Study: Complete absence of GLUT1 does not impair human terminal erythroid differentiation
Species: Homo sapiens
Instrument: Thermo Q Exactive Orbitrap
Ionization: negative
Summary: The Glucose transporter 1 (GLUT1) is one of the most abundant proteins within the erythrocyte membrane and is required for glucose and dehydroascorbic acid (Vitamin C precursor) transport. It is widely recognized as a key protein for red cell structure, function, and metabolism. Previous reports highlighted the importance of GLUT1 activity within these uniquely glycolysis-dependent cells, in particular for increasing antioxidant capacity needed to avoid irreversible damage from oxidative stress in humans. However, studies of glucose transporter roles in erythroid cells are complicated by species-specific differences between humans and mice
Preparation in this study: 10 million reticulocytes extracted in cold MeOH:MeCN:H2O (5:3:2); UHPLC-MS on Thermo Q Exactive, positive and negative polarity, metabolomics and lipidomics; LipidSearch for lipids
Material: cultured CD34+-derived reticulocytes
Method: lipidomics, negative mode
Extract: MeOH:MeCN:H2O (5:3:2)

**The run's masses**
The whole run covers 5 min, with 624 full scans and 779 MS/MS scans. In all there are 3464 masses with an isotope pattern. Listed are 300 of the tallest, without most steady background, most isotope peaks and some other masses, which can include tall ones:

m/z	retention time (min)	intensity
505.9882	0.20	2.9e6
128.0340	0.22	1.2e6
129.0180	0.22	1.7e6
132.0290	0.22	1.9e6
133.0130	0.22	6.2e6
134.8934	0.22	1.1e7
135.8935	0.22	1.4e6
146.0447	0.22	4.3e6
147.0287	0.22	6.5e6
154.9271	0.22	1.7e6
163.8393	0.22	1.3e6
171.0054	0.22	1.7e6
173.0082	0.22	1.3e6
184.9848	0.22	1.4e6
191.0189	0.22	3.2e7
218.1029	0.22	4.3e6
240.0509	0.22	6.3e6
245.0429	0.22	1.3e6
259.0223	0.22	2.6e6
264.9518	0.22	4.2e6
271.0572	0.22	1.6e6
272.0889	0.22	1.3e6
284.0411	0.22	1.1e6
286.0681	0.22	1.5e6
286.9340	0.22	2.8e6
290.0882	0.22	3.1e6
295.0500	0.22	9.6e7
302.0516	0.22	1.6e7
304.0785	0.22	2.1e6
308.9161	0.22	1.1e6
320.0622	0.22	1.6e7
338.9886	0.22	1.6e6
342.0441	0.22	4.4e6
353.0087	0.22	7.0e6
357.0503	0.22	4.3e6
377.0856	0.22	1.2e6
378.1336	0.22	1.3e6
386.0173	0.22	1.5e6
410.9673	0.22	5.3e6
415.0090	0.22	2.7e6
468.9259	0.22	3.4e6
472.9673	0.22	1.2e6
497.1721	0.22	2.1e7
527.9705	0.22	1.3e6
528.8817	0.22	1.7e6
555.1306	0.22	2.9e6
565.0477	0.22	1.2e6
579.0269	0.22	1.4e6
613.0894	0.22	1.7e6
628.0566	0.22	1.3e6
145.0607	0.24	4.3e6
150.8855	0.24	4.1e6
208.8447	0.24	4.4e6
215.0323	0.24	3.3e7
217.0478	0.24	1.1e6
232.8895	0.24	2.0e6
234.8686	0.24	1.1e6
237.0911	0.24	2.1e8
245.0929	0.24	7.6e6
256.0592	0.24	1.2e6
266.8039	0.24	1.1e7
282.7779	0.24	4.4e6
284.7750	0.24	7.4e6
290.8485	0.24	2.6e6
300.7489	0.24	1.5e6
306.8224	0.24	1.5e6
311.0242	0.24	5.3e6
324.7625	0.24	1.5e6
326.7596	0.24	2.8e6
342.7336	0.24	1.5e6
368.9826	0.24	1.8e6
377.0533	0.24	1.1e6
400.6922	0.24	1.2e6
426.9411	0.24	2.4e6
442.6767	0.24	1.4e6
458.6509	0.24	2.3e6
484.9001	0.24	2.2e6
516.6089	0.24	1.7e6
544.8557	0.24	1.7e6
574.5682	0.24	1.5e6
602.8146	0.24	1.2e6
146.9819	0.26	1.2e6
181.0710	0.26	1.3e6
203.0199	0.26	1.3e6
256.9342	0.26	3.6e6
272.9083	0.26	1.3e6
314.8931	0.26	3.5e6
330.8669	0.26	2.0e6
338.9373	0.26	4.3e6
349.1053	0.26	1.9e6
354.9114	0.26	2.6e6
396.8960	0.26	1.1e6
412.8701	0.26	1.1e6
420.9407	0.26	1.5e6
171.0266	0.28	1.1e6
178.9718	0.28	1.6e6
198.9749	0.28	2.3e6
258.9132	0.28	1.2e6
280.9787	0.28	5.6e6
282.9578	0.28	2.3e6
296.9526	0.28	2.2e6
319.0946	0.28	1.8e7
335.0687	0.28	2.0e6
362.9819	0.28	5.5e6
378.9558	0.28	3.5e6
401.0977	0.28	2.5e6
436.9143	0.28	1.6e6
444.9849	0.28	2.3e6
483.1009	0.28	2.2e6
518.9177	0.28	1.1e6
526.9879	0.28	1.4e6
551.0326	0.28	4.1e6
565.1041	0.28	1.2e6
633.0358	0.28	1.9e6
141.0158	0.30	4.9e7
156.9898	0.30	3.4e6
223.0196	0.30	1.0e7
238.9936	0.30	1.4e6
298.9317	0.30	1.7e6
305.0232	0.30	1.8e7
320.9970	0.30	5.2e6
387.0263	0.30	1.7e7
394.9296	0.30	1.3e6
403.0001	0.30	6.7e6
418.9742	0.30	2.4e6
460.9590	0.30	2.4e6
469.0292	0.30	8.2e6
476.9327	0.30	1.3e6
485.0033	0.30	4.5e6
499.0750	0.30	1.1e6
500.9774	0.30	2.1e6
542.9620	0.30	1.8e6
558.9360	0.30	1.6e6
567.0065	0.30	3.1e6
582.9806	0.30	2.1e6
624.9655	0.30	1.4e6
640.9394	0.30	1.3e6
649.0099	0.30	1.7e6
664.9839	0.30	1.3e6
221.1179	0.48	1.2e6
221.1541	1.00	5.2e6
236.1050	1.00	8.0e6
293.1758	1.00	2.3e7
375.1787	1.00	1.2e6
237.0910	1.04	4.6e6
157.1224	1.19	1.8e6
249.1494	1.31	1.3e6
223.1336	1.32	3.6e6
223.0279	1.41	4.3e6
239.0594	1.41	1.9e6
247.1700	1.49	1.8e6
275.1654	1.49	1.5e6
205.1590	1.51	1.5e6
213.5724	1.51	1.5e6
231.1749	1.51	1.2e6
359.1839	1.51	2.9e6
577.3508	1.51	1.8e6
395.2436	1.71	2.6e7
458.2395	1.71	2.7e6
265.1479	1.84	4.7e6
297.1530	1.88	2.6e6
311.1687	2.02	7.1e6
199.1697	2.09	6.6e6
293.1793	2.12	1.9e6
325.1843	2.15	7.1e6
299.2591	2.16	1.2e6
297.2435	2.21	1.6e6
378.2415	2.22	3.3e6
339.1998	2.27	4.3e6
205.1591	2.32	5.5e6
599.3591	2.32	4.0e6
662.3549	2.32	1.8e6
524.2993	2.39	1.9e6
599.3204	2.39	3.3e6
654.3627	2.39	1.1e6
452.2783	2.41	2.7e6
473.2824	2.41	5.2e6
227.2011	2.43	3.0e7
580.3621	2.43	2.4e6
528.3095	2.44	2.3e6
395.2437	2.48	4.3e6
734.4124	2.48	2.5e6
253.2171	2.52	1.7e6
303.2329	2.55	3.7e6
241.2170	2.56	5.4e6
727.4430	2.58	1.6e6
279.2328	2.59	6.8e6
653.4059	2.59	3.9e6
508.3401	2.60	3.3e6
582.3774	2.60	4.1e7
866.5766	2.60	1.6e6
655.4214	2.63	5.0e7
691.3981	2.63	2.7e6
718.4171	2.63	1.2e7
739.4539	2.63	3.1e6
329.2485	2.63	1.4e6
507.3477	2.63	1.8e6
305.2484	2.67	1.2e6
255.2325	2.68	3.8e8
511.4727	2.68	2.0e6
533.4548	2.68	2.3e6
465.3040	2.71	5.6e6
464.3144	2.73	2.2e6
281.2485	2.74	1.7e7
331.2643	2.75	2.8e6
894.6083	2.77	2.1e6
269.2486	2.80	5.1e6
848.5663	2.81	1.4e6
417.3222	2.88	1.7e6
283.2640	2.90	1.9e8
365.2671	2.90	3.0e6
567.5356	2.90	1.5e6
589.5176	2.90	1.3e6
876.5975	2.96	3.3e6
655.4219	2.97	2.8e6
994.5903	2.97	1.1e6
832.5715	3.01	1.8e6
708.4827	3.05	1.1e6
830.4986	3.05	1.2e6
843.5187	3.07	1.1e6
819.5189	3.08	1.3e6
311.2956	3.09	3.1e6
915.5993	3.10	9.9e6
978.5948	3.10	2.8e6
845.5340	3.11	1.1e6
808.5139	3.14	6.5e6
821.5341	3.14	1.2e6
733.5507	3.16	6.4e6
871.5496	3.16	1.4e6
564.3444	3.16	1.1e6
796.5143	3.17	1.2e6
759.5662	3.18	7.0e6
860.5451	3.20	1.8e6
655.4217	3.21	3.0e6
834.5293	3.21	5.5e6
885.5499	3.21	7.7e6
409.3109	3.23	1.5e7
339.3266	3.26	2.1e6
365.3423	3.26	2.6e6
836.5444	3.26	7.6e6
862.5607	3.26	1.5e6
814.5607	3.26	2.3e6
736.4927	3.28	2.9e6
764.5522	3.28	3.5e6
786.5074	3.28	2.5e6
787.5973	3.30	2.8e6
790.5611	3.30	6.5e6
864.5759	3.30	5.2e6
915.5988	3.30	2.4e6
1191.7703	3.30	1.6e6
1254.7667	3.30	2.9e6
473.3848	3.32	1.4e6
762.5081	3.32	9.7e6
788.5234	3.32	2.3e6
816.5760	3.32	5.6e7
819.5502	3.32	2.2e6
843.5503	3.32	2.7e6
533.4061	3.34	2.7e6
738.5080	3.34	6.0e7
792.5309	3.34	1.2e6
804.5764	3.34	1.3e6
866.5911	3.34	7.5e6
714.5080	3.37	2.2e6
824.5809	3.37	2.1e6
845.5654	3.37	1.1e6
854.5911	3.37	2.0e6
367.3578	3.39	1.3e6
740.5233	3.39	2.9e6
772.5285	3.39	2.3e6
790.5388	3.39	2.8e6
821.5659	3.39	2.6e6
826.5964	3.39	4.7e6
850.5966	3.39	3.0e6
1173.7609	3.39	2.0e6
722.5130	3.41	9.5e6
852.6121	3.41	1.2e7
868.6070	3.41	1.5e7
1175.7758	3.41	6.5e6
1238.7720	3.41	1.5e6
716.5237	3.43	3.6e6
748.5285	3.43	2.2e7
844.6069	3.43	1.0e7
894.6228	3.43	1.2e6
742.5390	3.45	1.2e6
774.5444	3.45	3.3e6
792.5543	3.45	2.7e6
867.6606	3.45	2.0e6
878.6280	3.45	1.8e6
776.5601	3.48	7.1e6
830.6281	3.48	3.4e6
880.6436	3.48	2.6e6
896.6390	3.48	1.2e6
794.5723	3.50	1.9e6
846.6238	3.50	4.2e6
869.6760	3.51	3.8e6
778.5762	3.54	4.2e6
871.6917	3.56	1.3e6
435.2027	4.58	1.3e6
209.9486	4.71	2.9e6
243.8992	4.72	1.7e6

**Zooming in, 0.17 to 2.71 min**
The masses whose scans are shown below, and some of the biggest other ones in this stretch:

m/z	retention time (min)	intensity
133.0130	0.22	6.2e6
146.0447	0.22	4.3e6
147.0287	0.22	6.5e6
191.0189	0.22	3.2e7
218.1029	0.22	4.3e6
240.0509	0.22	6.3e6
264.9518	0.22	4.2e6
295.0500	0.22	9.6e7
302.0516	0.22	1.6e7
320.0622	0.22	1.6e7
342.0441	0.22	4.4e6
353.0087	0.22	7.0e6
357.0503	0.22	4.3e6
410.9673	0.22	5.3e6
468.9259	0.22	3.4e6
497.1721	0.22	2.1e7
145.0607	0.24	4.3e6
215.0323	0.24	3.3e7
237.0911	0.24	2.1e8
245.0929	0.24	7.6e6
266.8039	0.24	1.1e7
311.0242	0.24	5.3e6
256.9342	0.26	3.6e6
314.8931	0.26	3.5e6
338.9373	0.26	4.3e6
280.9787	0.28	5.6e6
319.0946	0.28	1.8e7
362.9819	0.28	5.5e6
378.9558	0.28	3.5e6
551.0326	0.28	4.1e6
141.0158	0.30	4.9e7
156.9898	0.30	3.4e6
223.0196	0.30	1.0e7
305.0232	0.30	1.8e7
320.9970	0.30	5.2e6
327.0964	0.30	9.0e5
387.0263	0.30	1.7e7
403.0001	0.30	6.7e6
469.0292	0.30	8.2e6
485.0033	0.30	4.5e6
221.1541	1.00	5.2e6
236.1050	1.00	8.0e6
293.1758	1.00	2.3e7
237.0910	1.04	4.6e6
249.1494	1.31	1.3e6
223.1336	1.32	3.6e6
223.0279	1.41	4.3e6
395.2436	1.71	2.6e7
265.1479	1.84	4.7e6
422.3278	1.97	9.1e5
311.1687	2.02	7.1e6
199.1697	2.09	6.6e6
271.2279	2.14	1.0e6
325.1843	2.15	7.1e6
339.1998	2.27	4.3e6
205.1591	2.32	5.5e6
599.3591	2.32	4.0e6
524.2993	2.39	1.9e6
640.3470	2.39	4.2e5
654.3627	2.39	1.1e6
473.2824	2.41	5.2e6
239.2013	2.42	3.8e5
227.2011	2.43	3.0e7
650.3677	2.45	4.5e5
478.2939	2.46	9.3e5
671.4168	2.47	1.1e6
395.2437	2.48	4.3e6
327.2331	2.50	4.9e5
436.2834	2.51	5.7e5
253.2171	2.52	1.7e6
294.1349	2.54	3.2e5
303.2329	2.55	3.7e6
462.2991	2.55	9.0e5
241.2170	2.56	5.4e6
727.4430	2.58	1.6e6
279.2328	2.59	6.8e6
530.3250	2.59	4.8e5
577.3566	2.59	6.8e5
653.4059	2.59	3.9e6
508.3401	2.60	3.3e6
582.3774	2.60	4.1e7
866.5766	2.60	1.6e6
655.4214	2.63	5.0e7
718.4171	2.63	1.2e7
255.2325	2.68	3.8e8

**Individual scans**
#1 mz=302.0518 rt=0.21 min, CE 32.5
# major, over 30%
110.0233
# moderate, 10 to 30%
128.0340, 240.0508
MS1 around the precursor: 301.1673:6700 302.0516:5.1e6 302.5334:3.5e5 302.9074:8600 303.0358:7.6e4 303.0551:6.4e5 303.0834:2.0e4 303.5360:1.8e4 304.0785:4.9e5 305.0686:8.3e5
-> Likely formula C11H13NO9 ([M-H]-, ion C11H12NO9-). Class: Carboxylic acids and derivatives.
Peaks:
m/z 110.0233 C5H4NO2-
m/z 128.0340 C5H6NO3-
m/z 240.0508 C10H10NO6-
Candidates for C11H13NO9 [M-H]-, with the chance of each:
O=C(O)CCC(C(=O)O)N1C(=O)CC(O)(CC(=O)O)C1=O 12%
O=C(O)C=C(CC(=O)NC(CCC(=O)O)C(=O)O)C(=O)O (in silico) 11%
none of these 77%

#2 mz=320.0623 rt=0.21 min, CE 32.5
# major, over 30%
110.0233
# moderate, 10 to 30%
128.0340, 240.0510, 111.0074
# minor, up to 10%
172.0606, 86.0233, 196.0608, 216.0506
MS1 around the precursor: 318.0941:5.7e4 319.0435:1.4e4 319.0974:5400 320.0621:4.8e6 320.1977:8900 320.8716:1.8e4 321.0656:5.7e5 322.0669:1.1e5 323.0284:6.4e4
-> Likely formula C11H15NO10 ([M-H]-, ion C11H14NO10-). Class: Carboxylic acids and derivatives.
Peaks:
m/z 110.0233 C5H4NO2-
m/z 111.0074 C5H3O3-
m/z 128.0340 C5H6NO3-
m/z 172.0606 C7H10NO4-
m/z 196.0608 C9H10NO4-
m/z 216.0506 C8H10NO6-
m/z 240.0510 C10H10NO6-
Candidates for C11H15NO10 [M-H]-, with the chance of each:
O=C(O)CCC(NC(=O)CC(O)(CC(=O)O)C(=O)O)C(=O)O 47%
O=C(O)CCC(NC(=O)C(O)(CC(=O)O)CC(=O)O)C(=O)O 30%
none of these 23%

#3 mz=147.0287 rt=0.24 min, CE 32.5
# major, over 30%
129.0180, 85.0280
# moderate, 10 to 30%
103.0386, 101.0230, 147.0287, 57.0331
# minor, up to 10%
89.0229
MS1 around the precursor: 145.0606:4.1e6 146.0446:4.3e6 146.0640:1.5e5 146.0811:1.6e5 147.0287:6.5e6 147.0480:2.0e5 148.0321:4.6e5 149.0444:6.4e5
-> Composition C5H7O5-; not identified further. Class: Hydroxy acids and derivatives.
Peaks:
m/z 101.0230 C4H5O3-
m/z 103.0386 C4H7O3-
m/z 129.0180 C5H5O4-
m/z 147.0287 C5H7O5- precursor

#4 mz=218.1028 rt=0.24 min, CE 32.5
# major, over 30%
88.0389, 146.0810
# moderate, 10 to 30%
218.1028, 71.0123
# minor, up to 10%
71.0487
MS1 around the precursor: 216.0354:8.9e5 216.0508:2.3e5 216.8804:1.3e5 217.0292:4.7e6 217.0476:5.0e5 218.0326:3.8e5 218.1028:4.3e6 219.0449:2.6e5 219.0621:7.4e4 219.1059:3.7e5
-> [M-H]- of pantothenic acid (C9H17NO5); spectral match. CC(C)(CO)C(O)C(=O)NCCC(=O)O. Compound class: Organooxygen compounds.
Peaks:
m/z 146.0810 C6H12NO3- (*NC(=O)C(O)C(C)(C)CO)
m/z 218.1028 C9H16NO5- precursor

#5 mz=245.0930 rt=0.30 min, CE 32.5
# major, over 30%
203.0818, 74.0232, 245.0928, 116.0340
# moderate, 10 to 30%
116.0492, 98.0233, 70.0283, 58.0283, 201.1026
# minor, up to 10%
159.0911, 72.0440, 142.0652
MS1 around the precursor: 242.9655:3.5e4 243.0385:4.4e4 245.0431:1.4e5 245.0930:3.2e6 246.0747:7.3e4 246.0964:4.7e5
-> Putatively N-Acetyltryptophan (C13H14N2O3, [M-H]-): CC(=O)NC(Cc1c[nH]c2ccccc12)C(=O)O. Compound class: Organic acids and derivatives > Carboxylic acids and derivatives.
Peaks:
m/z 98.0233 C4H4NO2-
m/z 116.0340 C4H6NO3- (*C(NC(C)=O)C(=O)O)
m/z 116.0492 C8H6N- (*c1c[nH]c2ccccc12)
m/z 142.0652 C10H8N-
m/z 159.0911 C10H11N2-
m/z 201.1026 C12H13N2O-
m/z 203.0818 C11H11N2O2-
m/z 245.0928 C13H13N2O3- precursor

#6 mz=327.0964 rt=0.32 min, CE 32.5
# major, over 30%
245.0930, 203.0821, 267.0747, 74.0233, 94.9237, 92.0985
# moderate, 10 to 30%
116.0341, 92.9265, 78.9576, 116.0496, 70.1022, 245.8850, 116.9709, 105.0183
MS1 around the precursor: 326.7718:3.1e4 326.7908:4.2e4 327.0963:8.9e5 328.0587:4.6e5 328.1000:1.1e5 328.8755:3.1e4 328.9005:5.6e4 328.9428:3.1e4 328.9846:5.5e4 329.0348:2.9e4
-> Mass differences fit C2H4O2 to 267.0747. No formula scored well. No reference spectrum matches.

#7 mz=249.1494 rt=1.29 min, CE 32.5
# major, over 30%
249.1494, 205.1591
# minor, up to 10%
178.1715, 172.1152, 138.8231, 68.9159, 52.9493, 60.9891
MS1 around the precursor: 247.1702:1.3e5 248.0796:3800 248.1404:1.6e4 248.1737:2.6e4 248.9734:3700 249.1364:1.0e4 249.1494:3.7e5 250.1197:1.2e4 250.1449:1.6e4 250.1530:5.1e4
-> Composition C15H21O3-; not identified further.
Peaks:
m/z 205.1591 C14H21O-
m/z 249.1494 C15H21O3- precursor
Candidates for C15H22O3 [M-H]-, with the chance of each:
3,5-Di-Tert-Butyl-4-Hydroxybenzoic Acid, CC(C)(C)c1cc(C(=O)O)cc(C(C)(C)C)c1O 11%
none of these 89%

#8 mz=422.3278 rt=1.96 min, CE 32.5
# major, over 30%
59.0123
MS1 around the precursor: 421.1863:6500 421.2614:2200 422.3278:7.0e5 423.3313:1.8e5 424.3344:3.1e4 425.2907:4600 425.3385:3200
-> Tentative composition C25H44NO4-. Some main peaks are unassigned, so the spectrum may be mixed.

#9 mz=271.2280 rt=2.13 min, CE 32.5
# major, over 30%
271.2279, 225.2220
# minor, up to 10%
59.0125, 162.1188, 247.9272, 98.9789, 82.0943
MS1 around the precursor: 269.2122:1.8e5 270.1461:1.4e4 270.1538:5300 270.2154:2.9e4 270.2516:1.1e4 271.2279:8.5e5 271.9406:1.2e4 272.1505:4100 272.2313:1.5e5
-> Composition C16H31O3-; not identified further. Class: Fatty Acyls.
Peaks:
m/z 225.2220 C15H29O-
m/z 271.2279 C16H31O3- precursor

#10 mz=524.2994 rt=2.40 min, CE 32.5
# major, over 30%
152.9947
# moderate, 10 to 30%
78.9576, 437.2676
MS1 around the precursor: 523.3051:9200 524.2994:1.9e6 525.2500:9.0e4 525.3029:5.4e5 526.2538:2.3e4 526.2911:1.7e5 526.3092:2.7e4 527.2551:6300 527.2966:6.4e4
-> [M-H]- of LPS 18:0, C24H48NO9P; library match, given at the level the spectrum supports. Belongs to lysophosphatidylserine.
Peaks:
m/z 152.9947 C3H6O5P-

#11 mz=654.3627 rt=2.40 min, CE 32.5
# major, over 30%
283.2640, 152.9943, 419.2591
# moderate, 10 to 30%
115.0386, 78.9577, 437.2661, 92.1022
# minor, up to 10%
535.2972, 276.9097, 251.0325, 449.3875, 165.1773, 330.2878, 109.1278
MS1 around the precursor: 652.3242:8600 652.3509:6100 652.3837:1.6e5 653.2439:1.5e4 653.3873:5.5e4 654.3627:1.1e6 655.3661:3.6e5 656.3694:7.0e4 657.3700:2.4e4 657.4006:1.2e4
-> Tentative composition C30H57NO12P-.

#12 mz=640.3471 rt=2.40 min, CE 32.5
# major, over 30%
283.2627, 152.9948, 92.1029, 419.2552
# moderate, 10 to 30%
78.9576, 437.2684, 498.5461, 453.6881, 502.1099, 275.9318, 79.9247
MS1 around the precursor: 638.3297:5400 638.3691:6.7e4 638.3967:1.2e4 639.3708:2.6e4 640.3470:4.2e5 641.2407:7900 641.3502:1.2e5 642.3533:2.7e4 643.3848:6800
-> Composition C29H55NO12P-; not identified further. This ion alone may not settle the call.

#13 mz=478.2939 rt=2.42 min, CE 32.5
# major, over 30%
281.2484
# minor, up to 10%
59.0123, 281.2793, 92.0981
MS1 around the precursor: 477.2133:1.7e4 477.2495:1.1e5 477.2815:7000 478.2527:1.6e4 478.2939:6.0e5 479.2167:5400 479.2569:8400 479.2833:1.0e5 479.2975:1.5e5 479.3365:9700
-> Tentative composition C23H45NO7P-. A better scan would help confirm this.

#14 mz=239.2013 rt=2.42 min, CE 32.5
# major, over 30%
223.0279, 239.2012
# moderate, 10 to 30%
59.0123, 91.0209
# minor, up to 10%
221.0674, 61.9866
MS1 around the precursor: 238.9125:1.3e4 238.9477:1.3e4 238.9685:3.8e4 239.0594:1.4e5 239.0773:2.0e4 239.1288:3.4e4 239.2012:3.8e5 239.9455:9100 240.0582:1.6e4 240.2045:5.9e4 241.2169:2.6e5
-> Likely formula C15H28O2 ([M-H]-, ion C15H27O2-). Some main peaks are unassigned, so the spectrum may be mixed.

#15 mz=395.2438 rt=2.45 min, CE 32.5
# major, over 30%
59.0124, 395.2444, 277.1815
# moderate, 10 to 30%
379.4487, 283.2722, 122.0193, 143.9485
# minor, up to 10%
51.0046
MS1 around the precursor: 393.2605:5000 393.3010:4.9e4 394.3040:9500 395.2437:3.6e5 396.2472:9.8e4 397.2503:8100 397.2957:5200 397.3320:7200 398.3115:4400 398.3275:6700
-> Tentative composition C22H35O6-.

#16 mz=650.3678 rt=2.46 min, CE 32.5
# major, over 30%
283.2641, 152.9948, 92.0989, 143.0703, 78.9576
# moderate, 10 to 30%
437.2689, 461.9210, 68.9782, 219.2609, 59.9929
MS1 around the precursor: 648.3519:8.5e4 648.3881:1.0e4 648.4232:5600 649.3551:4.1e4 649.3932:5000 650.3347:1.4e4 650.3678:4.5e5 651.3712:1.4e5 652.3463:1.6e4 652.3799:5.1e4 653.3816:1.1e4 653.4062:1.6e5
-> Composition C31H57NO11P-; not identified further.

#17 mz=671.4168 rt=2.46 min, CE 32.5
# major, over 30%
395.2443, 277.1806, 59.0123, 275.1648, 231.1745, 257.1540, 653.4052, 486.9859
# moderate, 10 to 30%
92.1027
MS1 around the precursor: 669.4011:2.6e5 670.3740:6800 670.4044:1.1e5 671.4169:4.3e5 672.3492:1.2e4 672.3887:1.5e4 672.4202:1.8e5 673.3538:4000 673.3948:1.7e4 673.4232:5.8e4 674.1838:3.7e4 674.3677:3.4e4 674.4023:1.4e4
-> Tentative composition C39H59O9-.

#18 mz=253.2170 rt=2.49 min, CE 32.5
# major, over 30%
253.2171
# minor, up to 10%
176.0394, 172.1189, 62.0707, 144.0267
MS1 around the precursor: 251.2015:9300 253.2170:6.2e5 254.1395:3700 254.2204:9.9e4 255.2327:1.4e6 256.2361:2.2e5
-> Tentative composition C16H29O2-.

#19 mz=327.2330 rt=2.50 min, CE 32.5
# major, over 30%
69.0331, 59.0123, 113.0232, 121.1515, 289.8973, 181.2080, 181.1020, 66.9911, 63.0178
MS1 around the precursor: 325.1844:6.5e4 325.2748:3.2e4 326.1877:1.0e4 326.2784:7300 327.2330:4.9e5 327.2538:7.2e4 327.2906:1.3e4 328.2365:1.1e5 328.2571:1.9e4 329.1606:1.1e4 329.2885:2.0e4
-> Tentative composition C22H31O2-. Some main peaks are unassigned, so the spectrum may be mixed.

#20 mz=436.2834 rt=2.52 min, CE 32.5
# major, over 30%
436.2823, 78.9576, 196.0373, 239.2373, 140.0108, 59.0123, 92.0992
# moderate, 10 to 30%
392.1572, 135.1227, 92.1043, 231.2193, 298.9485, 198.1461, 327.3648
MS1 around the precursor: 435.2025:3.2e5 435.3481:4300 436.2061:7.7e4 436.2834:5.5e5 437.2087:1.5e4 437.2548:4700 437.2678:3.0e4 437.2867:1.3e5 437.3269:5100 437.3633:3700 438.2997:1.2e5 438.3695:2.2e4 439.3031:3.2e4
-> Composition C21H43NO6P-; not identified further.

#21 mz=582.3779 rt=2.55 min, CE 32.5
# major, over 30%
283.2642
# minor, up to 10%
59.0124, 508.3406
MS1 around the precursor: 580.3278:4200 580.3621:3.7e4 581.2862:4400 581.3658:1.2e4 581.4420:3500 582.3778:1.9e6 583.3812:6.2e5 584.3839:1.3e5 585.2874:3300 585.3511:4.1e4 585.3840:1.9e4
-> Composition C28H57NO9P-; not identified further. A better scan would help confirm this.

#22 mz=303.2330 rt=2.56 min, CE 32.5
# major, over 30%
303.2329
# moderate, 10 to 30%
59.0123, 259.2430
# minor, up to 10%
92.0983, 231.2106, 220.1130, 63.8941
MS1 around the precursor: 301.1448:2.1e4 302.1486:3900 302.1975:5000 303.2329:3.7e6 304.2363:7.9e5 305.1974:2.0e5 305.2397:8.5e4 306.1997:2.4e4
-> Composition C20H31O2-; not identified further. A better scan would help confirm this.

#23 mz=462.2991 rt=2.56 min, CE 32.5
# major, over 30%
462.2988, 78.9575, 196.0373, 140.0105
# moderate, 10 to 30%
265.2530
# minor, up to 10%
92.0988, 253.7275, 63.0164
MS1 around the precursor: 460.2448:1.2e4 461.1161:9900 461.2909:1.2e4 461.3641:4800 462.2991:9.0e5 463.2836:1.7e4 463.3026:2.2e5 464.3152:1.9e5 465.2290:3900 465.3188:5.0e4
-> Composition C23H45NO6P-; not identified further. Class: Glycerophospholipids.
Peaks:
m/z 140.0105 C2H7NO4P-
m/z 196.0373 C5H11NO5P-
m/z 265.2530 C18H33O-
m/z 462.2988 C23H45NO6P- precursor

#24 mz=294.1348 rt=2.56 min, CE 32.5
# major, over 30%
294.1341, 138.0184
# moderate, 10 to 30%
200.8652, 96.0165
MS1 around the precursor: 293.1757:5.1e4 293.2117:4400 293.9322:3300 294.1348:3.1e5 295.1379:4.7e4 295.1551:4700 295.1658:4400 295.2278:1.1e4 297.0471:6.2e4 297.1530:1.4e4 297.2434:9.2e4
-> Likely formula C15H21NO5 ([M-H]-, ion C15H20NO5-). Class: Benzene and substituted derivatives.
Peaks:
m/z 138.0184 C6H4NO3-
m/z 294.1341 C15H20NO5- precursor

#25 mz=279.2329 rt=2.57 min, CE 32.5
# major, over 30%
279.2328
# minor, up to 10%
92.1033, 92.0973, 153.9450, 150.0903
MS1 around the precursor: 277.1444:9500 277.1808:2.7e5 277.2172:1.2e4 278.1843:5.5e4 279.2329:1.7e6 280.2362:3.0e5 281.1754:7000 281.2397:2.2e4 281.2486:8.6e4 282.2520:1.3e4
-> Tentative composition C18H31O2-.

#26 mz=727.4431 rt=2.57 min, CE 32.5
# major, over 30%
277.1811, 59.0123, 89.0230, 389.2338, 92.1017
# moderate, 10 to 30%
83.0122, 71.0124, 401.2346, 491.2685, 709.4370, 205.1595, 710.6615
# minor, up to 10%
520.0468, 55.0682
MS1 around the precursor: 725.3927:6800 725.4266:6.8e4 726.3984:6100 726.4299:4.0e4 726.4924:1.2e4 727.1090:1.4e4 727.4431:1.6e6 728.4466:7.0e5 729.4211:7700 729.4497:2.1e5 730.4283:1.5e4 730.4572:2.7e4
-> Tentative composition C42H63O10-. A better scan would help confirm this.

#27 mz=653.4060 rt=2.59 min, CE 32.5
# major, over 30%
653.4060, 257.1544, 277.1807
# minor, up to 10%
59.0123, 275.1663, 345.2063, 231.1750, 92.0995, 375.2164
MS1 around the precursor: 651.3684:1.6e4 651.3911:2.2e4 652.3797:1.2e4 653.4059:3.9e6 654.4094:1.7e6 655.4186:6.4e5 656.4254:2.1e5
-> Tentative composition C39H57O8-. A better scan would help confirm this.

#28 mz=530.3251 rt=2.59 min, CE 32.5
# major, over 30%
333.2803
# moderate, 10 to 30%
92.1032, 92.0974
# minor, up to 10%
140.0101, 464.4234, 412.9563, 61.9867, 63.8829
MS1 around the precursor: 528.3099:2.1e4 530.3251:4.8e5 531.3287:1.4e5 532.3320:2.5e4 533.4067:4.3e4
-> Level 3: LPE 22:3 | C27H50NO7P | [M-H]-. The chain is known only by its carbons and double bonds.
Peaks:
m/z 140.0101 C2H7NO4P-

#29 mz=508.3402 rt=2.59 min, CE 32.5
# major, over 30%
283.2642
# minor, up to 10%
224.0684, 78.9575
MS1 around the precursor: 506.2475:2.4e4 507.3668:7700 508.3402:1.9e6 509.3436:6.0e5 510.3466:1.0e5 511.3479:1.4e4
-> Likely formula C25H52NO7P ([M-H]-, ion C25H51NO7P-).

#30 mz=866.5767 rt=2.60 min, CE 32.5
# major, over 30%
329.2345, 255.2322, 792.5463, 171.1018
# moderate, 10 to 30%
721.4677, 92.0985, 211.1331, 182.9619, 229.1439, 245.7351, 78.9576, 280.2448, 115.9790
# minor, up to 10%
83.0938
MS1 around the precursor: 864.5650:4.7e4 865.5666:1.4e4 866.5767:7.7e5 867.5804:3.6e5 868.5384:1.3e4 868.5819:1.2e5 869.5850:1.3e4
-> A weak lead: PC 34:1;O3, C42H82NO11P, [M+CH3COO]-.
Peaks:
m/z 171.1018 C9H15O3-
m/z 211.1331 C12H19O3-
m/z 229.1439 C12H21O4-
m/z 255.2322 C16H31O2-
m/z 329.2345 C21H31NO2-•

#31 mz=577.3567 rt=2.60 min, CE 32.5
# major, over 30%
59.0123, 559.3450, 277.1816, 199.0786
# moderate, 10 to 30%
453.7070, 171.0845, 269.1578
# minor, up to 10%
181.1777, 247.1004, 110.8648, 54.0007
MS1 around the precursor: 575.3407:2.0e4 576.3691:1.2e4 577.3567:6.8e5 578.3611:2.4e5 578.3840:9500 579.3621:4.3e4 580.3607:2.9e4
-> No formula scored well. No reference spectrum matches.

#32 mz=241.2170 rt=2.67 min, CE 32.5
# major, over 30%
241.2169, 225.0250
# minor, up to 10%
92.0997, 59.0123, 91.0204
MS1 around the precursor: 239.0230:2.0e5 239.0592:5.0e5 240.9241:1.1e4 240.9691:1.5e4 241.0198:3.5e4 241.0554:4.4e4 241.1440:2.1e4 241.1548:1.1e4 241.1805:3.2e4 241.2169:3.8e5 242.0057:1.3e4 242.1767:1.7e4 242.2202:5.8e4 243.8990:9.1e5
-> Tentative composition C15H29O2-.

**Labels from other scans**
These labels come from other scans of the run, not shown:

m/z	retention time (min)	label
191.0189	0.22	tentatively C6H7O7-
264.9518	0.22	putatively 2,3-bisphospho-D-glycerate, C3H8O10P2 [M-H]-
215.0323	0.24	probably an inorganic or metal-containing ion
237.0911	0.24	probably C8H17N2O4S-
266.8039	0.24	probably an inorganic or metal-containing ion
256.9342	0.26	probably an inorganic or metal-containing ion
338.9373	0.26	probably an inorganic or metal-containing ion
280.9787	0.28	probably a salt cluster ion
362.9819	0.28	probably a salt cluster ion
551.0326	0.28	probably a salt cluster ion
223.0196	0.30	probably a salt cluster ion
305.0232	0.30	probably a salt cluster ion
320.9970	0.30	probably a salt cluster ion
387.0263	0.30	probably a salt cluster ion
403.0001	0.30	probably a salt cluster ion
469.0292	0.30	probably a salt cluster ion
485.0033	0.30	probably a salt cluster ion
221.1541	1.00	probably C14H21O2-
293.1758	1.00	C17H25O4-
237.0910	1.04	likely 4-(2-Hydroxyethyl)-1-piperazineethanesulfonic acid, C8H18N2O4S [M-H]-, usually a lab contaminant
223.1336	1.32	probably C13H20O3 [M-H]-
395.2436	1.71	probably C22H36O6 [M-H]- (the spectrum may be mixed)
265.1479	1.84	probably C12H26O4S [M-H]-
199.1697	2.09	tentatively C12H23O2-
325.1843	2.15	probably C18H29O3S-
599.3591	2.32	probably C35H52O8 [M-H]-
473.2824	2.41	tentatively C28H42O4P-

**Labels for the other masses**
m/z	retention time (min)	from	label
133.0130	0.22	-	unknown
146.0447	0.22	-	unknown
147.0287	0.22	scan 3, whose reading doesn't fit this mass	unknown
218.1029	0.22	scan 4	putatively pantothenic acid, C9H17NO5 [M-H]-
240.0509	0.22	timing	probably an in-source fragment of the molecule that gives 320.0622 (C11H15NO10)
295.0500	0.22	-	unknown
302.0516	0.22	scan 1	probably C11H13NO9 [M-H]-
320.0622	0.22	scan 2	probably C11H15NO10 [M-H]-
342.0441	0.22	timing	probably [M+Na-2H]- of the molecule that gives 320.0622 (C11H15NO10)
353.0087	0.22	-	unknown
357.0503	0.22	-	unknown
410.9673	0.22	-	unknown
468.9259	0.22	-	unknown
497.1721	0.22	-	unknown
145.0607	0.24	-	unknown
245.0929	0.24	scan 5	putatively N-Acetyltryptophan, C13H14N2O3 [M-H]-
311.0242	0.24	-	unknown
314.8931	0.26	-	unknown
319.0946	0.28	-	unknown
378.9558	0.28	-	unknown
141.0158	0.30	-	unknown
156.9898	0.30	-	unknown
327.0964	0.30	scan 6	unknown
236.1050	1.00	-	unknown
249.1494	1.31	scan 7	C15H21O3-
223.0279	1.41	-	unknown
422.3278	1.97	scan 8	tentatively C25H44NO4- (the spectrum may be mixed)
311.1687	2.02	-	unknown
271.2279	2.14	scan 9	C16H31O3-
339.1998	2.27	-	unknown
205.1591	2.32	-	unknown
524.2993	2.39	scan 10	putatively LPS 18:0, C24H48NO9P [M-H]-
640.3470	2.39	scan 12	probably C29H55NO12P-
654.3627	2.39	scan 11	tentatively C30H57NO12P-
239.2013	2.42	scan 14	probably C15H28O2 [M-H]- (the spectrum may be mixed)
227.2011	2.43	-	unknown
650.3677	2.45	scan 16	probably C31H57NO11P-
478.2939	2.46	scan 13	tentatively C23H45NO7P-
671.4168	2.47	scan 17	tentatively C39H59O9-
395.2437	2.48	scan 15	tentatively C22H35O6-
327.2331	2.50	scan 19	tentatively C22H31O2- (the spectrum may be mixed)
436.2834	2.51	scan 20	probably C21H43NO6P-
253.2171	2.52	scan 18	tentatively C16H29O2-
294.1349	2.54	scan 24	probably C15H21NO5 [M-H]-
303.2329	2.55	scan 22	probably C20H31O2-
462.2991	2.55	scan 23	C23H45NO6P-
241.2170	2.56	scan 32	tentatively C15H29O2-
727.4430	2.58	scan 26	tentatively C42H63O10-
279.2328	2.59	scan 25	tentatively C18H31O2-
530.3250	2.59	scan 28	LPE 22:3, C27H50NO7P [M-H]-
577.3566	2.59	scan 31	unknown
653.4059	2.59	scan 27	tentatively C39H57O8-
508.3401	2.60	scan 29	probably C25H52NO7P [M-H]-
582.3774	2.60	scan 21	probably C28H57NO9P-
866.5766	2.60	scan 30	tentatively PC 34:1;O3, C42H82NO11P [M+CH3COO]-
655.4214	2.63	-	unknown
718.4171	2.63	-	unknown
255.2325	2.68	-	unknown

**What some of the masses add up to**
- At 0.22 min, 3 masses probably come from one molecule, C11H15NO10: 320.0622 [M-H]-, 342.0441 [M+Na-2H]- and 240.0509 fragment.